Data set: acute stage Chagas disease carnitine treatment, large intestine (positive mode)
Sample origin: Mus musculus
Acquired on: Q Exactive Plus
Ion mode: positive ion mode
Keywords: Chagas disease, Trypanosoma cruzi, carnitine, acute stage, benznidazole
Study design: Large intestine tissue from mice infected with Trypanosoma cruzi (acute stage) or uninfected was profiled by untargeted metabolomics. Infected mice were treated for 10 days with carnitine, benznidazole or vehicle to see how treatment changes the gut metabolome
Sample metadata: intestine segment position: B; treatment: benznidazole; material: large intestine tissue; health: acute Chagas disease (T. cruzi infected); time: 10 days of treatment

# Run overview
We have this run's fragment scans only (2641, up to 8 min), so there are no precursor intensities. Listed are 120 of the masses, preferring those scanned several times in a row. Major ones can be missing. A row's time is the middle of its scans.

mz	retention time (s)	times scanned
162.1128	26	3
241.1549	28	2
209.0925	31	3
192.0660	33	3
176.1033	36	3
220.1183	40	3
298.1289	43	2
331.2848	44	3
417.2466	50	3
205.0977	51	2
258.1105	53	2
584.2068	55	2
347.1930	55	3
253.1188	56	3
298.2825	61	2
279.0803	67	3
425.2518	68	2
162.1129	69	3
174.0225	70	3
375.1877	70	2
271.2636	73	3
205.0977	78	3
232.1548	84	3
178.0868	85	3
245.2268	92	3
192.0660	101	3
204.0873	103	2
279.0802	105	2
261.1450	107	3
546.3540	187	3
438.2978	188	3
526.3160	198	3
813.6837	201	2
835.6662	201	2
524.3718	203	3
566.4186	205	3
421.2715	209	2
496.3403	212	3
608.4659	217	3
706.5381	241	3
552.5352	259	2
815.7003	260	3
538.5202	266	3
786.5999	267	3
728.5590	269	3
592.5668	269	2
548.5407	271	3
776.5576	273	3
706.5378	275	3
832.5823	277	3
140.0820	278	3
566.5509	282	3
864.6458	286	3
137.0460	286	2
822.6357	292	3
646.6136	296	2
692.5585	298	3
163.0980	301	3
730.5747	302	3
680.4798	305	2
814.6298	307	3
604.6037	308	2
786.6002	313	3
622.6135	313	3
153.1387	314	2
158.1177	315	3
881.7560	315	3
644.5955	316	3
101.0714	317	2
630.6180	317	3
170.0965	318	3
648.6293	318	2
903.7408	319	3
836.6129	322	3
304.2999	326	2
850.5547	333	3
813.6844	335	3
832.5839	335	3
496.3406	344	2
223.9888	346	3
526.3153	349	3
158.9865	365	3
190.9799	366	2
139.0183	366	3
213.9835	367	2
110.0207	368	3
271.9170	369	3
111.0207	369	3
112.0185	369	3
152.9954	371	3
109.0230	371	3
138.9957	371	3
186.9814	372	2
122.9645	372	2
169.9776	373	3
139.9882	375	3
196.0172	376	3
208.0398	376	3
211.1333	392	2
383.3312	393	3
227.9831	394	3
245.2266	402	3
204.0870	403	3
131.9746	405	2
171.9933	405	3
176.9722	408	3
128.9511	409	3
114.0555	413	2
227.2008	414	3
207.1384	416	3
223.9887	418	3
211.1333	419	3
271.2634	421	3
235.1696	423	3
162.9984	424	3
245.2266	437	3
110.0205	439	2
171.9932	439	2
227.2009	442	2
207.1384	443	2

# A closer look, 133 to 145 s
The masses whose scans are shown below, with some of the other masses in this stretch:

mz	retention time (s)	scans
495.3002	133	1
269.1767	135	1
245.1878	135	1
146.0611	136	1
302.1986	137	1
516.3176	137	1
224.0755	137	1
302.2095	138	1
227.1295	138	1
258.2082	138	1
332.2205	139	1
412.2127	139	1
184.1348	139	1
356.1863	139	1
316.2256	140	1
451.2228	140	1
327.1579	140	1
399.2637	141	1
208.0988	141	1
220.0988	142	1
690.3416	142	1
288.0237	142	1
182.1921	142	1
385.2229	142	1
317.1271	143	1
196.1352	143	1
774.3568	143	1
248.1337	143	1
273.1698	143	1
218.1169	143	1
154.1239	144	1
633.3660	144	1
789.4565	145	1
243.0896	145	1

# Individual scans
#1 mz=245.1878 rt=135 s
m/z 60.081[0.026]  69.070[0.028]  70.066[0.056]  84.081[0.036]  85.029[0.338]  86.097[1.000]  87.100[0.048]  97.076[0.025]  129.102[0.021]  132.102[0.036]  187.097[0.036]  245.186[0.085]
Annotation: [M+H]+ of C12H24N2O3; a weak lead is Leucylleucine, CC(C)CC(N)C(=O)NC(CC(C)C)C(=O)O or something close to it. Class: Carboxylic acids and derivatives.
Peak assignments: m/z 70.066 C4H8N+ | m/z 85.029 C4H5O2+ | m/z 86.097 C5H12N+ | m/z 245.186 precursor

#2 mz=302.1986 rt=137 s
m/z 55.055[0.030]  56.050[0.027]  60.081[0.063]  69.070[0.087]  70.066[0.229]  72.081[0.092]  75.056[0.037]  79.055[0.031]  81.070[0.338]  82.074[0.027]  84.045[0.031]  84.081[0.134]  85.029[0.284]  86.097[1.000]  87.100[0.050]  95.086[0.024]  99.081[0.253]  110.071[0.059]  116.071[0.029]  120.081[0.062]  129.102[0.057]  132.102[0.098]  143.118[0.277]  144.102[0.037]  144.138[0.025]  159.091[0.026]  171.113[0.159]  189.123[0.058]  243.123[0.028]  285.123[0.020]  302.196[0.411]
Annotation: Fragments with one fitting formula: 110.071 C5H8N3+, 99.081 C6H11O+, 86.097 C5H12N+, 85.029 C4H5O2+, 84.081 C5H10N+, 81.070 C6H9+, 72.081 C4H10N+, 70.066 C4H8N+, 69.070 C5H9+, 60.081 C3H10N+. Possible markers: 86.097 (leucine or isoleucine immonium), 85.029 (the acylcarnitine marker), 70.066 (proline immonium). Ranked ion formulas (unconfirmed): C14H29N3O2P+, score 0.14.

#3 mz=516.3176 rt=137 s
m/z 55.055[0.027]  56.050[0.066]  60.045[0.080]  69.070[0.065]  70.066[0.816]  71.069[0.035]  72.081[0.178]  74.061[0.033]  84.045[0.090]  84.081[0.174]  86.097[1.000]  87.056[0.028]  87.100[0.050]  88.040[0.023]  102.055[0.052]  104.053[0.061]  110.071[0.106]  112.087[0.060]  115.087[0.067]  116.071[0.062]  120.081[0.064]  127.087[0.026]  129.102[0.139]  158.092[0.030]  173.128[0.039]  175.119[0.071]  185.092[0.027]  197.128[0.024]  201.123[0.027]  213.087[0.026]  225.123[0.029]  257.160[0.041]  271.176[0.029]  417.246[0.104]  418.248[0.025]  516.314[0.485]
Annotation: Ion formula probably C22H42N7O7+. A better scan would help confirm this.
Peak assignments: m/z 56.050 C3H6N+ | m/z 60.045 C2H6NO+ | m/z 69.070 C5H9+ | m/z 70.066 C4H8N+ | m/z 72.081 C4H10N+ | m/z 84.045 C4H6NO+ | m/z 84.081 C5H10N+ | m/z 86.097 C5H12N+ | m/z 102.055 C4H8NO2+ | m/z 110.071 C5H8N3+ | m/z 112.087 C5H10N3+ | m/z 115.087 C5H11N2O+ | m/z 116.071 C5H10NO2+ | m/z 120.081 C8H10N+ | m/z 129.102 C6H13N2O+ | m/z 175.119 C6H15N4O2+ | m/z 417.246 C17H33N6O6+ | m/z 516.314 precursor

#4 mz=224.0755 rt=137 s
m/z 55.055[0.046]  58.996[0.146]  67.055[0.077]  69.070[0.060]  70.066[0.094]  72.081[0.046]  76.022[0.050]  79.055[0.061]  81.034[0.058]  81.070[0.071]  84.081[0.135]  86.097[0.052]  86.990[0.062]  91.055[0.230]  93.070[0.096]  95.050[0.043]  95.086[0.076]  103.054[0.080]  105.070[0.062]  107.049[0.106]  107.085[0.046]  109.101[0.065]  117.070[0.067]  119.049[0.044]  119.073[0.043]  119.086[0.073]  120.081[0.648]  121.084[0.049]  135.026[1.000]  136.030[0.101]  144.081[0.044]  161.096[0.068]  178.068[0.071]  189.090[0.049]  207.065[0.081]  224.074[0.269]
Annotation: Likely formula C11H13NO2S ([M+H]+, ion C11H14NO2S+).
Peak assignments: m/z 55.055 C4H7+ | m/z 58.996 C2H3S+ | m/z 67.055 C5H7+ | m/z 69.070 C5H9+ | m/z 70.066 C4H8N+ | m/z 72.081 C4H10N+ | m/z 76.022 C2H6NS+ | m/z 79.055 C6H7+ | m/z 81.034 C5H5O+ | m/z 81.070 C6H9+ | m/z 84.081 C5H10N+ | m/z 86.990 C3H3OS+ | m/z 91.055 C7H7+ | m/z 93.070 C7H9+ | m/z 95.050 C6H7O+ | m/z 95.086 C7H11+ | m/z 103.054 C8H7+ | m/z 105.070 C8H9+ | m/z 107.049 C7H7O+ | m/z 107.085 C8H11+ | m/z 109.101 C8H13+ | m/z 117.070 C9H9+ | m/z 119.049 C8H7O+ | m/z 119.086 C9H11+ | m/z 120.081 C8H10N+ | m/z 135.026 C8H7S+ | m/z 144.081 C10H10N+ | m/z 161.096 C11H13O+ | m/z 178.068 C10H12NS+ | m/z 224.074 precursor

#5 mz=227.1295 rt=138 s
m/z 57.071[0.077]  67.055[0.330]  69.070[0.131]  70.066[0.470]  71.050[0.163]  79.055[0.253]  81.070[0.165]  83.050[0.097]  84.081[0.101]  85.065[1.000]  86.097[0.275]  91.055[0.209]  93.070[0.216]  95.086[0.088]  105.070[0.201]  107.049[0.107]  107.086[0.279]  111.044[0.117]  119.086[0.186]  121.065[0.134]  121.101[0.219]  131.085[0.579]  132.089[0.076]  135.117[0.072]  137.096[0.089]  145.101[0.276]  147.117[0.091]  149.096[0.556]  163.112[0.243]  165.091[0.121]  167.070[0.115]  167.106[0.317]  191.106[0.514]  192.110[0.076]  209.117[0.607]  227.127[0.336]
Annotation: Fragments with one fitting formula: 147.117 C11H15+, 135.117 C10H15+, 121.101 C9H13+, 119.086 C9H11+, 107.086 C8H11+, 105.070 C8H9+, 95.086 C7H11+, 93.070 C7H9+, 91.055 C7H7+, 86.097 C5H12N+, 85.065 C5H9O+, 84.081 C5H10N+, 83.050 C5H7O+, 81.070 C6H9+, 79.055 C6H7+, 71.050 C4H7O+, 69.070 C5H9+, 67.055 C5H7+, 57.071 C4H9+. Possible markers: 91.055 (benzyl or tropylium), 86.097 (leucine or isoleucine immonium).

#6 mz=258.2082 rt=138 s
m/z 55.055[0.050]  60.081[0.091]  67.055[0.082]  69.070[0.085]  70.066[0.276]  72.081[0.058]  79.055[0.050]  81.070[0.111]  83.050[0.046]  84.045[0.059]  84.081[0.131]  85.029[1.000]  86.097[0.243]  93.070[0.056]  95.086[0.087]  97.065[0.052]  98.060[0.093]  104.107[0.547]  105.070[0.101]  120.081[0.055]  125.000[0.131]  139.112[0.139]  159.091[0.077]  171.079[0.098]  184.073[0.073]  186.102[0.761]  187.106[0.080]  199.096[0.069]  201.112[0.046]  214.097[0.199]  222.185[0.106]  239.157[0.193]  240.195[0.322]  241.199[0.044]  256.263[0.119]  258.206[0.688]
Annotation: Ion formula probably C14H28NO3+.
Peak assignments: m/z 55.055 C4H7+ | m/z 60.081 C3H10N+ | m/z 67.055 C5H7+ | m/z 69.070 C5H9+ | m/z 70.066 C4H8N+ | m/z 72.081 C4H10N+ | m/z 79.055 C6H7+ | m/z 81.070 C6H9+ | m/z 83.050 C5H7O+ | m/z 84.045 C4H6NO+ | m/z 84.081 C5H10N+ | m/z 85.029 C4H5O2+ | m/z 86.097 C5H12N+ | m/z 93.070 C7H9+ | m/z 95.086 C7H11+ | m/z 97.065 C6H9O+ | m/z 98.060 C5H8NO+ | m/z 104.107 C5H14NO+ | m/z 105.070 C8H9+ | m/z 120.081 C8H10N+ | m/z 139.112 C9H15O+ | m/z 222.185 C14H24NO+ | m/z 240.195 C14H26NO2+ | m/z 258.206 precursor

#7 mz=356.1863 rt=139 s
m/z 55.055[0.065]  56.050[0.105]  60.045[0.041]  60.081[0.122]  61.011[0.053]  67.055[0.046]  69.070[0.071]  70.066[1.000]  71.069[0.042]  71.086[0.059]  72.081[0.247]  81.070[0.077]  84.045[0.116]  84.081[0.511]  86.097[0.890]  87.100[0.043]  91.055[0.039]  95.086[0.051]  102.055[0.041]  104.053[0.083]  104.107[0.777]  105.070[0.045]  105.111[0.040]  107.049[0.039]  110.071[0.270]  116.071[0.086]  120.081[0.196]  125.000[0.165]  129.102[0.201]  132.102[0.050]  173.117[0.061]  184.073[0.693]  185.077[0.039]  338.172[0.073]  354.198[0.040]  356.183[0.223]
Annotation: Fragments with one fitting formula: 120.081 C8H10N+, 116.071 C5H10NO2+, 110.071 C5H8N3+, 104.107 C5H14NO+, 95.086 C7H11+, 86.097 C5H12N+, 84.081 C5H10N+, 84.045 C4H6NO+, 81.070 C6H9+, 72.081 C4H10N+, 71.086 C5H11+, 70.066 C4H8N+, 69.070 C5H9+, 60.081 C3H10N+, 56.050 C3H6N+, 55.055 C4H7+. Possible markers: 120.081 (phenylalanine immonium), 110.071 (histidine immonium), 104.107 (choline).

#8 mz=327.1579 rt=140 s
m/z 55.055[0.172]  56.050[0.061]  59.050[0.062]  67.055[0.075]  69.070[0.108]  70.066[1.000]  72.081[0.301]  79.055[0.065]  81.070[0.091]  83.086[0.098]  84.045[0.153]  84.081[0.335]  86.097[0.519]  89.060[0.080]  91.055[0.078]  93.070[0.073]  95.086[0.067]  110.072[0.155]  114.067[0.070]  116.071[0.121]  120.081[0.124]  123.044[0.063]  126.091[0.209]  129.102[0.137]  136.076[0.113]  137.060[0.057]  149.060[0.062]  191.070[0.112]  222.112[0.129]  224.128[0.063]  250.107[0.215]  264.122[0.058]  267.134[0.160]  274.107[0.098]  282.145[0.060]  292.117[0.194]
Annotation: Fragments with one fitting formula: 120.081 C8H10N+, 116.071 C5H10NO2+, 95.086 C7H11+, 93.070 C7H9+, 91.055 C7H7+, 89.060 C4H9O2+, 86.097 C5H12N+, 84.081 C5H10N+, 84.045 C4H6NO+, 83.086 C6H11+, 81.070 C6H9+, 79.055 C6H7+, 72.081 C4H10N+, 70.066 C4H8N+, 69.070 C5H9+, 67.055 C5H7+, 59.050 C3H7O+, 56.050 C3H6N+, 55.055 C4H7+. Possible markers: 86.097 (leucine or isoleucine immonium), 84.081 (lysine or pipecolate immonium), 84.045 (glutamate or glutamine fragment).

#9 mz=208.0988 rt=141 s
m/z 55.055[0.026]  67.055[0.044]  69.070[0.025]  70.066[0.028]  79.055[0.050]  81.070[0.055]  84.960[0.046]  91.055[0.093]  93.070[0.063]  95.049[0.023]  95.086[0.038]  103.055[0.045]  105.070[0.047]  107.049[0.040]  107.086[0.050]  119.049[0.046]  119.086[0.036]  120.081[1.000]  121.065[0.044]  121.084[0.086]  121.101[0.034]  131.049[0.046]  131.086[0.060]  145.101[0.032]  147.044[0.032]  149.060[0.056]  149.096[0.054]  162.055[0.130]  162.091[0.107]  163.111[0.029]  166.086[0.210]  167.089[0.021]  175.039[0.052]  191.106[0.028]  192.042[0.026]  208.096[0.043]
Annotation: Fragments with one fitting formula: 131.086 C10H11+, 120.081 C8H10N+, 107.086 C8H11+, 93.070 C7H9+, 91.055 C7H7+, 81.070 C6H9+. Possible markers: 120.081 (phenylalanine immonium).

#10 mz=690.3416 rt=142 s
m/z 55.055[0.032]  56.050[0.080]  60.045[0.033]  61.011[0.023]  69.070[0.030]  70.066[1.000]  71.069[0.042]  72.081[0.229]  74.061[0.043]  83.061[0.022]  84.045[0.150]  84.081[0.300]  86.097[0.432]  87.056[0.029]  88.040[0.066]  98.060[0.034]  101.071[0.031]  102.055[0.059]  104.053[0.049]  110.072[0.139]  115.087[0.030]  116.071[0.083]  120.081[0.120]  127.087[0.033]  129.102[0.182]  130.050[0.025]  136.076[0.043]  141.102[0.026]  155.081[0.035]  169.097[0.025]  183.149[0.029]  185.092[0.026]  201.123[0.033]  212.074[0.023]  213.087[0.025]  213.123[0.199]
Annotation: Ion formula probably C30H52N5O11S+. A better scan would help confirm this.
Peak assignments: m/z 56.050 C3H6N+ | m/z 70.066 C4H8N+ | m/z 72.081 C4H10N+ | m/z 74.061 C3H8NO+ | m/z 84.045 C4H6NO+ | m/z 84.081 C5H10N+ | m/z 86.097 C5H12N+ | m/z 88.040 C3H6NO2+ | m/z 102.055 C4H8NO2+ | m/z 104.053 C4H10NS+ | m/z 110.072 C5H8N3+ | m/z 116.071 C5H10NO2+ | m/z 120.081 C8H10N+ | m/z 129.102 C6H13N2O+ | m/z 136.076 C8H10NO+ | m/z 213.123 C10H17N2O3+

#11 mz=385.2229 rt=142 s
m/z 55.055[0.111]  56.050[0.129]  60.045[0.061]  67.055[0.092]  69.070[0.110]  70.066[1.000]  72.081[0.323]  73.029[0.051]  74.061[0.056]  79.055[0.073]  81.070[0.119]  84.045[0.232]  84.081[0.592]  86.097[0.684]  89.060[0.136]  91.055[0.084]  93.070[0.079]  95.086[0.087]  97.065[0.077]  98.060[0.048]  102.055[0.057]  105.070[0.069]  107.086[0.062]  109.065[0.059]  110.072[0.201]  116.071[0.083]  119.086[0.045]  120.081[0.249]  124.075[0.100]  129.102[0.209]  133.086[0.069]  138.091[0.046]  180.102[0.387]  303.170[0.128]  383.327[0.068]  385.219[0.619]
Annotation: Fragments with one fitting formula: 120.081 C8H10N+, 116.071 C5H10NO2+, 107.086 C8H11+, 105.070 C8H9+, 102.055 C4H8NO2+, 95.086 C7H11+, 93.070 C7H9+, 91.055 C7H7+, 89.060 C4H9O2+, 86.097 C5H12N+, 84.081 C5H10N+, 84.045 C4H6NO+, 81.070 C6H9+, 79.055 C6H7+, 74.061 C3H8NO+, 73.029 C3H5O2+, 72.081 C4H10N+, 70.066 C4H8N+, 69.070 C5H9+, 67.055 C5H7+, 60.045 C2H6NO+, 56.050 C3H6N+, 55.055 C4H7+. Possible markers: 120.081 (phenylalanine immonium), 86.097 (leucine or isoleucine immonium), 84.081 (lysine or pipecolate immonium). Ranked ion formulas (unconfirmed): C21H29N4O3+, score 0.21.

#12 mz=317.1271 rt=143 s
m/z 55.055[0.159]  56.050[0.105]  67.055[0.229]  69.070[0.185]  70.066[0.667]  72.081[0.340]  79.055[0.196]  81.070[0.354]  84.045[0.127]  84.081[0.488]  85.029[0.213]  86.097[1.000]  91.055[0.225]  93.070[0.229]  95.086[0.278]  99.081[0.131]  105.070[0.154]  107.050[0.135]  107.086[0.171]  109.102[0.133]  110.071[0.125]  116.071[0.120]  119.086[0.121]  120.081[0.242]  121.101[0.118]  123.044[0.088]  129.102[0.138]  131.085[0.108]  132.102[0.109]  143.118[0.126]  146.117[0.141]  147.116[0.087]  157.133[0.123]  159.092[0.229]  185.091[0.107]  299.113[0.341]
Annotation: Fragments with one fitting formula: 159.092 C10H11N2+, 147.116 C11H15+, 131.085 C10H11+, 121.101 C9H13+, 120.081 C8H10N+, 119.086 C9H11+, 116.071 C5H10NO2+, 110.071 C5H8N3+, 109.102 C8H13+, 107.086 C8H11+, 107.050 C7H7O+, 105.070 C8H9+, 99.081 C6H11O+, 95.086 C7H11+, 93.070 C7H9+, 91.055 C7H7+, 86.097 C5H12N+, 85.029 C4H5O2+, 84.081 C5H10N+, 84.045 C4H6NO+, 81.070 C6H9+, 79.055 C6H7+, 72.081 C4H10N+, 70.066 C4H8N+, 69.070 C5H9+, 67.055 C5H7+, 56.050 C3H6N+, 55.055 C4H7+. Possible markers: 159.092 (tryptophan immonium), 120.081 (phenylalanine immonium), 91.055 (benzyl or tropylium). Ranked ion formulas (unconfirmed): C20H17N2O2+, score 0.23.

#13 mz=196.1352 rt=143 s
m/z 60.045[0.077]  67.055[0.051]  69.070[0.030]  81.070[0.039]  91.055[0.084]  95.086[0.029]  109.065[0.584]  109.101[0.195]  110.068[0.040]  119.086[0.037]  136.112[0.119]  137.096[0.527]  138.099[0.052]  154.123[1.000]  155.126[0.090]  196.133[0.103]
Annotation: Fragments with one fitting formula: 109.101 C8H13+, 91.055 C7H7+, 67.055 C5H7+, 60.045 C2H6NO+.

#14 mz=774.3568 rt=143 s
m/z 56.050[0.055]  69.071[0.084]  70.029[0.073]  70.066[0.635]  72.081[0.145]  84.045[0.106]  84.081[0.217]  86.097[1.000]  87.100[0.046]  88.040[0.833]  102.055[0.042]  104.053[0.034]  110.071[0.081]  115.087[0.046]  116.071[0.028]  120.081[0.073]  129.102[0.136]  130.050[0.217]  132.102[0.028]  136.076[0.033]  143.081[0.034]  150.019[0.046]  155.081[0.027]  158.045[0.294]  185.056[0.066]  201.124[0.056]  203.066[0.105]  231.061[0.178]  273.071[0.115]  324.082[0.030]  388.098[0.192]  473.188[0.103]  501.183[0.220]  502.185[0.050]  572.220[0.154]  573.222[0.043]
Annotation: Likely formula C32H51N7O15 ([M+H]+, ion C32H52N7O15+). A better scan would help confirm this.
Peak assignments: m/z 56.050 C3H6N+ | m/z 69.071 C5H9+ | m/z 70.029 C3H4NO+ | m/z 70.066 C4H8N+ | m/z 72.081 C4H10N+ | m/z 84.045 C4H6NO+ | m/z 84.081 C5H10N+ | m/z 86.097 C5H12N+ | m/z 88.040 C3H6NO2+ | m/z 102.055 C4H8NO2+ | m/z 110.071 C5H8N3+ | m/z 115.087 C5H11N2O+ | m/z 120.081 C8H10N+ | m/z 129.102 C6H13N2O+ | m/z 130.050 C5H8NO3+ | m/z 150.019 C7H4NO3+ | m/z 158.045 C6H8NO4+ | m/z 185.056 C7H9N2O4+ | m/z 201.124 C9H17N2O3+ | m/z 203.066 C7H11N2O5+ | m/z 231.061 C8H11N2O6+

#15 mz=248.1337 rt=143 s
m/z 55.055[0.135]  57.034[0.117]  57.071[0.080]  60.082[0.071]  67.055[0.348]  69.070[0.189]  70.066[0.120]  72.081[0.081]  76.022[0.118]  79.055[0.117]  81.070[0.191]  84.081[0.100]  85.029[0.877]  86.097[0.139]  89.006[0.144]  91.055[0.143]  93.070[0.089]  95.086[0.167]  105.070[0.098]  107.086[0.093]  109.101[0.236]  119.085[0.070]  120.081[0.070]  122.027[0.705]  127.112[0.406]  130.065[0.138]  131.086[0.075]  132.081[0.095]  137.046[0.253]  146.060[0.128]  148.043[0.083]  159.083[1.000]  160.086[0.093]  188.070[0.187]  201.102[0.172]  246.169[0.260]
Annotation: Fragments with one fitting formula: 95.086 C7H11+, 86.097 C5H12N+, 85.029 C4H5O2+, 84.081 C5H10N+, 81.070 C6H9+, 72.081 C4H10N+, 70.066 C4H8N+, 69.070 C5H9+, 67.055 C5H7+, 60.082 C3H10N+, 57.071 C4H9+, 57.034 C3H5O+, 55.055 C4H7+. Possible markers: 85.029 (the acylcarnitine marker).

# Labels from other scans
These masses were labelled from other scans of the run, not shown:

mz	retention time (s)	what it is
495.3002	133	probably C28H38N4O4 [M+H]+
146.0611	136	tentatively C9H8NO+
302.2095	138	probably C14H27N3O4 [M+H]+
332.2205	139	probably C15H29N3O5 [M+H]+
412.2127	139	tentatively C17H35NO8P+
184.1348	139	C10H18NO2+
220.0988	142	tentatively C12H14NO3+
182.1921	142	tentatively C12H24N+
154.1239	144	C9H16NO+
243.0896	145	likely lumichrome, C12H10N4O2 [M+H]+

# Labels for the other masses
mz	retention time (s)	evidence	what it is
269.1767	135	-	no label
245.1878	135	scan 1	tentatively Leucylleucine or an isomer, C12H24N2O3 [M+H]+
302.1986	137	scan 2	no label
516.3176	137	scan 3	tentatively C22H42N7O7+
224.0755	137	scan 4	probably C11H13NO2S [M+H]+
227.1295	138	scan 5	no label
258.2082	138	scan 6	tentatively C14H28NO3+
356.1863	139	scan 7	no label
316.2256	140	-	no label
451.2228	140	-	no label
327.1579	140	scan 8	no label
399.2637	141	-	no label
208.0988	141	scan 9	no label
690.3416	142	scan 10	tentatively C30H52N5O11S+
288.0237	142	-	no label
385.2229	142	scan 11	no label
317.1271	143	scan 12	no label
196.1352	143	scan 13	no label
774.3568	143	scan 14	probably C32H51N7O15 [M+H]+
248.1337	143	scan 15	no label
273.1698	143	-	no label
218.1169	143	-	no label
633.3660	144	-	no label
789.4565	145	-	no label